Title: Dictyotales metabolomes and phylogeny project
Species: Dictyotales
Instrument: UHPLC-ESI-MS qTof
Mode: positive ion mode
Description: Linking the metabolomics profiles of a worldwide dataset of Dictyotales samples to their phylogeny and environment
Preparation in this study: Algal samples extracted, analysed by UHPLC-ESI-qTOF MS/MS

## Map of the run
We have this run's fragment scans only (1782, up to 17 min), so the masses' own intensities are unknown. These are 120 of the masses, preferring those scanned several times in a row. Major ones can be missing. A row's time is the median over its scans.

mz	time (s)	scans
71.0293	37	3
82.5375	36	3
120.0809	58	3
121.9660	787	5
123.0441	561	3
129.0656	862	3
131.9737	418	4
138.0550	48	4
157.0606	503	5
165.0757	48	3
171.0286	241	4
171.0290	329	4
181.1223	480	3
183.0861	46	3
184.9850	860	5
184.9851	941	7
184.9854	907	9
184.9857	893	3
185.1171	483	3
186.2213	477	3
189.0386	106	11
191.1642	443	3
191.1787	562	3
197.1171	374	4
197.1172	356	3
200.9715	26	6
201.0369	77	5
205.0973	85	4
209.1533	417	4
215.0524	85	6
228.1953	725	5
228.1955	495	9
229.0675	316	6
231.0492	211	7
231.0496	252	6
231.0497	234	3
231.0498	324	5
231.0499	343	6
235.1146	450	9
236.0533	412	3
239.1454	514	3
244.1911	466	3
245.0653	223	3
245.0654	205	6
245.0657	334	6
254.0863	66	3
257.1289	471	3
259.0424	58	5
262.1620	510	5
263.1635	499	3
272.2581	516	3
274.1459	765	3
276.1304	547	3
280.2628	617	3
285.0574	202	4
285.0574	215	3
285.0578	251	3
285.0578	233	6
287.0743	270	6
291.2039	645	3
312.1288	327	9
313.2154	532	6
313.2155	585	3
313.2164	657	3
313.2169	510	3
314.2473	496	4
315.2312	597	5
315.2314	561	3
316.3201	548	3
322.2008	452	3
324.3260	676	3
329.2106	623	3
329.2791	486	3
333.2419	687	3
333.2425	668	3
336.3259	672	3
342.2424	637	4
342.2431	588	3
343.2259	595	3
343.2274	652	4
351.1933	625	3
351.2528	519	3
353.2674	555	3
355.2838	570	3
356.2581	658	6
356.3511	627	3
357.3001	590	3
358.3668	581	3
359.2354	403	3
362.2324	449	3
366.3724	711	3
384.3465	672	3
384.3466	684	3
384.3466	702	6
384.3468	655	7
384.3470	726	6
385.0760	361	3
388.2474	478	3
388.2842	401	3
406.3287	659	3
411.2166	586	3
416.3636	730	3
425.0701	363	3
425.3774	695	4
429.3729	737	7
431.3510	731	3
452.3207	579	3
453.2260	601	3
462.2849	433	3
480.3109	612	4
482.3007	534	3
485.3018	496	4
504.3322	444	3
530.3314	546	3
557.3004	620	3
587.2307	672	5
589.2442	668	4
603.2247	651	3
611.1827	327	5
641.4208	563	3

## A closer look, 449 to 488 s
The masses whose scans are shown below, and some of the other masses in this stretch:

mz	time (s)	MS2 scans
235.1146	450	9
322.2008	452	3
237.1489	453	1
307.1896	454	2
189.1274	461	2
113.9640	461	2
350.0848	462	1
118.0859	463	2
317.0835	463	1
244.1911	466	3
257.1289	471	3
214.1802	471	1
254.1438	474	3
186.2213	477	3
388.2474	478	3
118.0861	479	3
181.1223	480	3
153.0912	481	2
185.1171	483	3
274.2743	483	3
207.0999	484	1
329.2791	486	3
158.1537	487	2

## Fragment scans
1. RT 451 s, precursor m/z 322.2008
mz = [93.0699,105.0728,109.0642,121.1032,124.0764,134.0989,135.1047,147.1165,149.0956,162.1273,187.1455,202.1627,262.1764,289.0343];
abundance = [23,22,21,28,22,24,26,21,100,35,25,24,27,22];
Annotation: The ion is C18H28NO4+.

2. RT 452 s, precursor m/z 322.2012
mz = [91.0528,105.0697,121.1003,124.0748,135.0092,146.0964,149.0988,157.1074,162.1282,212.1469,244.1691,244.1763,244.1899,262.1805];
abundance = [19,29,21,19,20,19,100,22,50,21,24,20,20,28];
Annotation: Best ion formula, uncertain: C18H28NO4+.

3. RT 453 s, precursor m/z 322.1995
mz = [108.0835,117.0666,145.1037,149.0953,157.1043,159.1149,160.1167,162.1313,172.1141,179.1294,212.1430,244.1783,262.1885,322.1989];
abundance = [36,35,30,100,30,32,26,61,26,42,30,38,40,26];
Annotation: The ion is C18H28NO4+. This scan alone may not settle the call. Much of the strong signal is not assigned to this ion.

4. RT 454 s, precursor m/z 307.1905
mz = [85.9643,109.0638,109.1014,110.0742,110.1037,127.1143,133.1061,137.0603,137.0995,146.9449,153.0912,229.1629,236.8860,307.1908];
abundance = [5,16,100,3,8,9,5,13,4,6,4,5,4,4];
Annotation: Best ion formula, uncertain: C18H27O4+. This scan alone may not settle the call. Confidence 0.87.
Peak assignments:
  m/z 109.0638 C7H9O+
  m/z 109.1014 C8H13+
  m/z 137.0603 C8H9O2+
  m/z 307.1908 precursor

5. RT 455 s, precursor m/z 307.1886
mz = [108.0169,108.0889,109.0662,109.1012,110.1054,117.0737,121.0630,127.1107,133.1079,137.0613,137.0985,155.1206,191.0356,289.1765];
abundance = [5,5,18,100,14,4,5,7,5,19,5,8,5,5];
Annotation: Best ion formula, uncertain: C18H27O4+. This scan alone may not settle the call. Confidence 0.87.
Peak assignments:
  m/z 109.1012 C8H13+
  m/z 127.1107 C8H15O+

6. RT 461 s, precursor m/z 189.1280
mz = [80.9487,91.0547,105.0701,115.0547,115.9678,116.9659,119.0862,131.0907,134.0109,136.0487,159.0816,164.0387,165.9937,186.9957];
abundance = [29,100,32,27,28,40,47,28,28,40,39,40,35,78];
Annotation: The ion is C13H17O+. This scan alone may not settle the call. Much of the strong signal is not assigned to this ion.

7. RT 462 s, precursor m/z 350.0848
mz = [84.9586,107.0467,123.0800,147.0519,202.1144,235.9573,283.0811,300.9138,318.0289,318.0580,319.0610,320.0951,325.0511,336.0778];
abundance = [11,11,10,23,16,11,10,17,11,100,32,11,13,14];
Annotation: Mass differences fit CH4O to 318.0580.

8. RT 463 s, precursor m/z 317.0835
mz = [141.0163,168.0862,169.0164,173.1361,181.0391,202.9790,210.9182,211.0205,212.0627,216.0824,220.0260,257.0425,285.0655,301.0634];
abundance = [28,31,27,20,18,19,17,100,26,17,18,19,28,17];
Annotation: Unknown.

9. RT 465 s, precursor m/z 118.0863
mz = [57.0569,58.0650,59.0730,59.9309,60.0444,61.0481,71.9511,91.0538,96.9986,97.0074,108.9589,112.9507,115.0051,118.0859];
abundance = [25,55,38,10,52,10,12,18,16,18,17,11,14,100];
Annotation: The ion is C5H12NO2+.

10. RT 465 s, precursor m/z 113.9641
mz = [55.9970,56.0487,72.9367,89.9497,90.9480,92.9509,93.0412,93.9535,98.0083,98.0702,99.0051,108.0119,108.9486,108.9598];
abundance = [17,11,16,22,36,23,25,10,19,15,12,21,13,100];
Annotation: Likely inorganic or metal-containing ion. This scan alone may not settle the call. Confidence 0.69.

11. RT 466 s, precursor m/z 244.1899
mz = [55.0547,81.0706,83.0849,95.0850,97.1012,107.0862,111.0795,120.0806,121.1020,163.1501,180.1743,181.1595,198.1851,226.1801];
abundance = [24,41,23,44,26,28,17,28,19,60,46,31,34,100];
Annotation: Ion C13H26NO3+, likely [M+H]+ of C13H25NO3; structure open. Confidence 0.93. Class: Fatty Acyls.
Peak assignments:
  m/z 55.0547 C4H7+
  m/z 81.0706 C6H9+
  m/z 83.0849 C6H11+
  m/z 95.0850 C7H11+
  m/z 97.1012 C7H13+
  m/z 107.0862 C8H11+
  m/z 111.0795 C7H11O+
  m/z 120.0806 C8H10N+
  m/z 121.1020 C9H13+
  m/z 180.1743 C12H22N+ (loss of CH2O2 + H2O)
  m/z 181.1595 C12H21O+ (loss of CH5NO2)
  m/z 198.1851 C12H24NO+ (loss of CH2O2)
  m/z 226.1801 C13H24NO2+ (loss of H2O)
Possible structures for C13H25NO3 [M+H]+ (probability):
  13-amino-13-oxotridecanoic acid, NC(=O)CCCCCCCCCCCC(=O)O (in silico), p=0.21
  something else, p=0.79

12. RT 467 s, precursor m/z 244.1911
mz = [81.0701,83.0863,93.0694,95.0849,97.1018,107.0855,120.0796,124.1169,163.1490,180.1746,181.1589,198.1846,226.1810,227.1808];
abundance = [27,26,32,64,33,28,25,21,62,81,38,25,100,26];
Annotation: Ion C13H26NO3+, likely [M+H]+ of C13H25NO3; structure open. Confidence 0.94.
Peak assignments:
  m/z 81.0701 C6H9+
  m/z 83.0863 C6H11+
  m/z 93.0694 C7H9+
  m/z 95.0849 C7H11+
  m/z 97.1018 C7H13+
  m/z 107.0855 C8H11+
  m/z 163.1490 C12H19+
  m/z 180.1746 C12H22N+ (loss of CH2O2 + H2O)
  m/z 181.1589 C12H21O+ (loss of CH5NO2)
  m/z 198.1846 C12H24NO+ (loss of CH2O2)
  m/z 226.1810 C13H24NO2+ (loss of H2O)
Possible structures for C13H25NO3 [M+H]+ (probability):
  13-amino-13-oxotridecanoic acid, NC(=O)CCCCCCCCCCCC(=O)O (in silico), p=0.21
  something else, p=0.79

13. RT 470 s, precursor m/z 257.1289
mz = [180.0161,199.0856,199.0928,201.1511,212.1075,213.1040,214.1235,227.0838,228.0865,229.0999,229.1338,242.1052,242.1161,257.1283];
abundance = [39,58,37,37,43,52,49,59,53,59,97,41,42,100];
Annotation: The ion is C15H17N2O2+. This scan alone may not settle the call.

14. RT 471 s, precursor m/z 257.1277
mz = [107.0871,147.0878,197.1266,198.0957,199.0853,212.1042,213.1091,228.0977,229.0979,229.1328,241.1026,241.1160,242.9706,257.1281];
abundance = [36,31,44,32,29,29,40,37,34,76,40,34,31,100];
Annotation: Best ion formula, uncertain: C15H17N2O2+. Much of the strong signal is not assigned to this ion.

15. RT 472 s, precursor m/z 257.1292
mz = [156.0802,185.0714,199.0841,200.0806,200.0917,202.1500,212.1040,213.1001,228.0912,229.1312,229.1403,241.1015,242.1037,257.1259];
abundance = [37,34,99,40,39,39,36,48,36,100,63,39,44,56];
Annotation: Small ions: 156.0802 C11H10N+.

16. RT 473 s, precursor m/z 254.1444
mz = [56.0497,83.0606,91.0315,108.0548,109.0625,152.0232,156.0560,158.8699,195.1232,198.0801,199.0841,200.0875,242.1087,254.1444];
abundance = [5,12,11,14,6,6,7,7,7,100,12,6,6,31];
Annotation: Tentatively Irgarol, CSc1nc(NC2CC2)nc(NC(C)(C)C)n1 (C11H19N5S, [M+H]+). Confidence 0.57. Class: Triazines. This scan alone may not settle the call.
Peak assignments:
  m/z 56.0497 C3H6N+
  m/z 83.0606 C4H7N2+
  m/z 91.0315 C2H7N2S+
  m/z 108.0548 C5H6N3+
  m/z 198.0801 C7H12N5S+ (loss of C4H8)
  m/z 254.1444 precursor
Possible structures for C11H19N5S [M+H]+ (probability):
  Irgarol, CSc1nc(NC2CC2)nc(NC(C)(C)C)n1, p=0.57
  something else, p=0.43

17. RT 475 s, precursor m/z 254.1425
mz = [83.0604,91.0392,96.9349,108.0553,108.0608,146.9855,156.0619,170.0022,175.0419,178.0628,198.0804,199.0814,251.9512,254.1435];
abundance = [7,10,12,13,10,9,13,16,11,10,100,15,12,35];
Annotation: Tentatively Irgarol, CSc1nc(NC2CC2)nc(NC(C)(C)C)n1 (C11H19N5S, [M+H]+). Confidence 0.61. Class: Triazines.
Peak assignments:
  m/z 83.0604 C4H7N2+
  m/z 108.0553 C5H6N3+
  m/z 198.0804 C7H12N5S+ (loss of C4H8)
  m/z 254.1435 precursor
Possible structures for C11H19N5S [M+H]+ (probability):
  Irgarol, CSc1nc(NC2CC2)nc(NC(C)(C)C)n1, p=0.61
  something else, p=0.39

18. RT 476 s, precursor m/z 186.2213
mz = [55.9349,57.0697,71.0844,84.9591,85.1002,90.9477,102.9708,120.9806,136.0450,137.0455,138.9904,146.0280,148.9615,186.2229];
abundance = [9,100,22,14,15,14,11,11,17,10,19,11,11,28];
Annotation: The ion is C12H28N+.

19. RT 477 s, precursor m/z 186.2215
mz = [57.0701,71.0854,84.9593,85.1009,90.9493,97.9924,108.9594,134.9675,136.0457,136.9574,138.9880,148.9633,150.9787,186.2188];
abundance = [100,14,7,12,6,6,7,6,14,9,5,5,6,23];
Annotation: The ion is C12H28N+. Confidence 1.00. Class: Organonitrogen compounds.
Peak assignments:
  m/z 57.0701 C4H9+
  m/z 71.0854 C5H11+
  m/z 85.1009 C6H13+

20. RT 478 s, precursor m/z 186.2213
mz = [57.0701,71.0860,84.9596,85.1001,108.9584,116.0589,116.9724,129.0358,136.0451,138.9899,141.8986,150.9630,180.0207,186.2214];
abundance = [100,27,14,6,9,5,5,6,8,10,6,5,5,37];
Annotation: The ion is C12H28N+. Confidence 1.00.
Peak assignments:
  m/z 57.0701 C4H9+
  m/z 71.0860 C5H11+
  m/z 186.2214 precursor

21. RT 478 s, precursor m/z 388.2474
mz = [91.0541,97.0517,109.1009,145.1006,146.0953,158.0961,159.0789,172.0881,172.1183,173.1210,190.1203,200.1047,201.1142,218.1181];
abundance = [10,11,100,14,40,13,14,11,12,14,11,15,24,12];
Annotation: Best ion formula, uncertain: C23H34NO4+. Confidence 0.63.
Peak assignments:
  m/z 91.0541 C7H7+
  m/z 109.1009 C8H13+
  m/z 145.1006 C11H13+
  m/z 158.0961 C11H12N+
  m/z 172.0881 C12H12O+•
  m/z 201.1142 C13H15NO+•
  m/z 218.1181 C13H16NO2+

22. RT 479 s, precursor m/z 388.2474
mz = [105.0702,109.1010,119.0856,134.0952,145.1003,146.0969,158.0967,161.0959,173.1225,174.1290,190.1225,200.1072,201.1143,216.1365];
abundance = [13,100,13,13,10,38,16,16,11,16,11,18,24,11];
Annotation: Best ion formula, uncertain: C23H34NO4+. Confidence 0.63.
Peak assignments:
  m/z 105.0702 C8H9+
  m/z 109.1010 C8H13+
  m/z 119.0856 C9H11+
  m/z 145.1003 C11H13+
  m/z 146.0969 C10H12N+
  m/z 158.0967 C11H12N+
  m/z 161.0959 C11H13O+
  m/z 190.1225 C12H16NO+
  m/z 200.1072 C13H14NO+
  m/z 201.1143 C13H15NO+•

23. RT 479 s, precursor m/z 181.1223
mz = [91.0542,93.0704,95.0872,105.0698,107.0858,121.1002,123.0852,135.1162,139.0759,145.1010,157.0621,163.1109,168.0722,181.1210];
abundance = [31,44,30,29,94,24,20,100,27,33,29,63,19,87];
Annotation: Ion C11H17O2+, likely [M+H]+ of C11H16O2; structure open. Confidence 0.95.
Peak assignments:
  m/z 91.0542 C7H7+ (loss of C4H10O2)
  m/z 93.0704 C7H9+ (loss of C4H8O2)
  m/z 105.0698 C8H9+ (loss of C3H8O2)
  m/z 107.0858 C8H11+ (loss of C3H6O2)
  m/z 121.1002 C9H13+ (loss of C2H4O2)
  m/z 135.1162 C10H15+ (loss of CH2O2)
  m/z 139.0759 C8H11O2+ (loss of C3H6)
  m/z 145.1010 C11H13+ (loss of 2 H2O)
  m/z 163.1109 C11H15O+ (loss of H2O)
  m/z 181.1210 precursor
Possible structures for C11H16O2 [M+H]+ (probability):
  Dihydroactinidiolide, CC1(C)CCCC2(C)OC(=O)C=C12, p=0.14
  something else, p=0.86

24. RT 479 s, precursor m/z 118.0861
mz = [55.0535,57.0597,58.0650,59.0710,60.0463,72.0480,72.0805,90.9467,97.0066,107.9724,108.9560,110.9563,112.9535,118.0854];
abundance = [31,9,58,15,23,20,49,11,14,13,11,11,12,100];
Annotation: The ion is C5H12NO2+.

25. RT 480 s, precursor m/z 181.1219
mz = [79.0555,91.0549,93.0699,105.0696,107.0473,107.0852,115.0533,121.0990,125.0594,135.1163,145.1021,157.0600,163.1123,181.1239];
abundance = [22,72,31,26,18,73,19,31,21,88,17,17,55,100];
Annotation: Candidate ion formulas, none certain: C11H17O2+, score 0.91. If C11H17O2+: fragment formulas: 163.1123 C11H15O+, 145.1021 C11H13+, 135.1163 C10H15+, 125.0594 C7H9O2+, 115.0533 C9H7+, 107.0852 C8H11+, 105.0696 C8H9+, 93.0699 C7H9+, 91.0549 C7H7+. Mass differences fit H2O to 163.1123, 2 H2O to 145.1021, CH2O2 to 135.1163, C4H8 to 125.0594.

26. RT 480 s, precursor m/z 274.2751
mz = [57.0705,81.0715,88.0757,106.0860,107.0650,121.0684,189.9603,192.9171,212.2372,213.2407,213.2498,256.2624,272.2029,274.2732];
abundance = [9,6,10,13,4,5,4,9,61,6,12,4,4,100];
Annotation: Best ion formula, uncertain: C16H36NO2+. Confidence 0.69.
Peak assignments:
  m/z 57.0705 C4H9+
  m/z 88.0757 C4H10NO+
  m/z 106.0860 C4H12NO2+
  m/z 212.2372 C14H30N+ (loss of C2H6O2)
  m/z 256.2624 C16H34NO+ (loss of H2O)
  m/z 274.2732 precursor
Possible structures (probability):
  Lauryldiethanolamine, CCCCCCCCCCCCN(CCO)CCO as [M+H]+, p=0.10
  Palmitic acid, CCCCCCCCCCCCCCCC(=O)O as [M+NH4]+, p=0.06
  Methyl pentadecanoate, CCCCCCCCCCCCCCC(=O)OC as [M+NH4]+, p=0.03
  something else, p=0.81

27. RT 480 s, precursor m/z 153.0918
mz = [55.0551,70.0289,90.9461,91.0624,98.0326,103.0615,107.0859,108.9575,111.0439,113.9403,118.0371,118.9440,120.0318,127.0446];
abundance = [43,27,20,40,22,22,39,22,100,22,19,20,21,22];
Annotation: Mass differences fit CH2O2 to 107.0859. Small ions: 107.0859 C8H11+, 55.0551 C4H7+.

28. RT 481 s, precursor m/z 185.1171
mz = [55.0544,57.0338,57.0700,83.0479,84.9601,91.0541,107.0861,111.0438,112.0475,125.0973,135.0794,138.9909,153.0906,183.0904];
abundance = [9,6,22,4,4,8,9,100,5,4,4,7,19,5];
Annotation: The ion is C10H17O3+. Confidence 0.98.
Peak assignments:
  m/z 55.0544 C4H7+
  m/z 57.0338 C3H5O+
  m/z 57.0700 C4H9+
  m/z 91.0541 C7H7+
  m/z 107.0861 C8H11+ (loss of C2H6O3)
  m/z 111.0438 C6H7O2+ (loss of C4H10O)
  m/z 153.0906 C9H13O2+ (loss of CH4O)

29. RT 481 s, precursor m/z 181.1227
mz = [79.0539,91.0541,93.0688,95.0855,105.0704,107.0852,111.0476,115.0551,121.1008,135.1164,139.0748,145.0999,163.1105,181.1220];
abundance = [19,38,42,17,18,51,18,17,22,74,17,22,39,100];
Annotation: Ion C11H17O2+, likely [M+H]+ of C11H16O2; structure open. Confidence 0.95.
Peak assignments:
  m/z 79.0539 C6H7+
  m/z 91.0541 C7H7+ (loss of C4H10O2)
  m/z 95.0855 C7H11+ (loss of C4H6O2)
  m/z 105.0704 C8H9+ (loss of C3H8O2)
  m/z 107.0852 C8H11+ (loss of C3H6O2)
  m/z 115.0551 C9H7+
  m/z 121.1008 C9H13+ (loss of C2H4O2)
  m/z 135.1164 C10H15+ (loss of CH2O2)
  m/z 139.0748 C8H11O2+ (loss of C3H6)
  m/z 181.1220 precursor
Possible structures for C11H16O2 [M+H]+ (probability):
  Dihydroactinidiolide, CC1(C)CCCC2(C)OC(=O)C=C12, p=0.14
  something else, p=0.86

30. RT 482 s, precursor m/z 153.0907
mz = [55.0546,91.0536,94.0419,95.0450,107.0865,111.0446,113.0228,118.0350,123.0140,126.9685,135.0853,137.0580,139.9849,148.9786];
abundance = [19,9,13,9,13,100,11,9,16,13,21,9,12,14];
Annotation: The ion is C9H13O2+. Confidence 1.00.
Peak assignments:
  m/z 55.0546 C4H7+ (loss of C5H6O2)
  m/z 91.0536 C7H7+ (loss of C2H6O2)
  m/z 94.0419 C6H6O+•
  m/z 111.0446 C6H7O2+ (loss of C3H6)

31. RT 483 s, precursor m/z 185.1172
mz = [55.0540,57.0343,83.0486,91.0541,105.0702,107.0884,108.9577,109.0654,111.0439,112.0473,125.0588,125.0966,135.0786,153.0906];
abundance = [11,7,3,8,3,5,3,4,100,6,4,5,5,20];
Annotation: The ion is C10H17O3+. Confidence 0.98.
Peak assignments:
  m/z 55.0540 C4H7+
  m/z 57.0343 C3H5O+
  m/z 91.0541 C7H7+
  m/z 111.0439 C6H7O2+ (loss of C4H10O)
  m/z 125.0588 C7H9O2+ (loss of C3H8O)
  m/z 125.0966 C8H13O+ (loss of C2H4O2)
  m/z 153.0906 C9H13O2+ (loss of CH4O)

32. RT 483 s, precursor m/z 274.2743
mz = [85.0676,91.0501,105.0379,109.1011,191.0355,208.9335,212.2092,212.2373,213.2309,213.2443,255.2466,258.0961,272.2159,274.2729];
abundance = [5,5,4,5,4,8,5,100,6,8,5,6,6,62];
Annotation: Best ion formula, uncertain: C16H36NO2+. Confidence 0.87.
Peak assignments:
  m/z 109.1011 C8H13+
  m/z 212.2373 C14H30N+ (loss of C2H6O2)
  m/z 274.2729 precursor
Possible structures for C16H32O2 [M+NH4]+ (probability):
  Palmitic acid, CCCCCCCCCCCCCCCC(=O)O, p=0.25
  something else, p=0.75

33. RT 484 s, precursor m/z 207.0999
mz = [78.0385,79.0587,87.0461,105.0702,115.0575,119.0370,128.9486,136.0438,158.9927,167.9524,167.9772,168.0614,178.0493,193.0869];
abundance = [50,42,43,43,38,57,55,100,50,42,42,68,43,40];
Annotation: Best ion formula, uncertain: C10H16NaO3+. Another ion of the same compound would help confirm this. Much of the strong signal is not assigned to this ion.

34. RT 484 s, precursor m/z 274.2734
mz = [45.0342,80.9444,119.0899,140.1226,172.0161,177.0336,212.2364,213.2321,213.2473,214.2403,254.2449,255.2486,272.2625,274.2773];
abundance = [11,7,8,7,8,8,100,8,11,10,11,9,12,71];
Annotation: Small ions: 45.0342 C2H5O+.

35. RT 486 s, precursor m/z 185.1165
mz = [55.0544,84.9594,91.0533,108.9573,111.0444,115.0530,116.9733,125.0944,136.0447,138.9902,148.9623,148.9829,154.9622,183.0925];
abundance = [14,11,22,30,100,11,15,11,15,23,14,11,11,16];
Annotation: The ion is C10H17O3+. Much of the strong signal is not assigned to this ion.

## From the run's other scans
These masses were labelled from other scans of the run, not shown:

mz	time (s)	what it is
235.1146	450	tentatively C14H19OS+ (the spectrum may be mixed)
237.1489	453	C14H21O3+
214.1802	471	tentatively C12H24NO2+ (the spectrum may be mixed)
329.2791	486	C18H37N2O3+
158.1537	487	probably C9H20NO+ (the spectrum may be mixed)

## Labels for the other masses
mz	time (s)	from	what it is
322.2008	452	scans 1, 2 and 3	probably C18H28NO4+
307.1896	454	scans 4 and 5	tentatively C18H27O4+
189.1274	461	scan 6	probably C13H17O+ (the spectrum may be mixed)
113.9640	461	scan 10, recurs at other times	probably an inorganic or metal-containing ion (perhaps background, or a peak's tail)
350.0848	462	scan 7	unknown
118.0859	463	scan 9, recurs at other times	probably C5H12NO2+ (perhaps background, or a peak's tail)
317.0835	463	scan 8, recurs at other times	unknown (perhaps background, or a peak's tail)
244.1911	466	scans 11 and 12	probably C13H25NO3 [M+H]+
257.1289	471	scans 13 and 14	probably C15H17N2O2+
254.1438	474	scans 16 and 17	tentatively Irgarol, C11H19N5S [M+H]+
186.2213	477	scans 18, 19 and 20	probably C12H28N+
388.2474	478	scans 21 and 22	tentatively C23H34NO4+
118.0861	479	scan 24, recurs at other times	probably C5H12NO2+ (perhaps background, or a peak's tail)
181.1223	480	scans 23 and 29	probably C11H16O2 [M+H]+
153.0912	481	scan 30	C9H13O2+
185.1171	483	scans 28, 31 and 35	C10H17O3+
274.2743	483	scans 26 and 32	tentatively C16H36NO2+
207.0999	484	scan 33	tentatively C10H16NaO3+ (the spectrum may be mixed)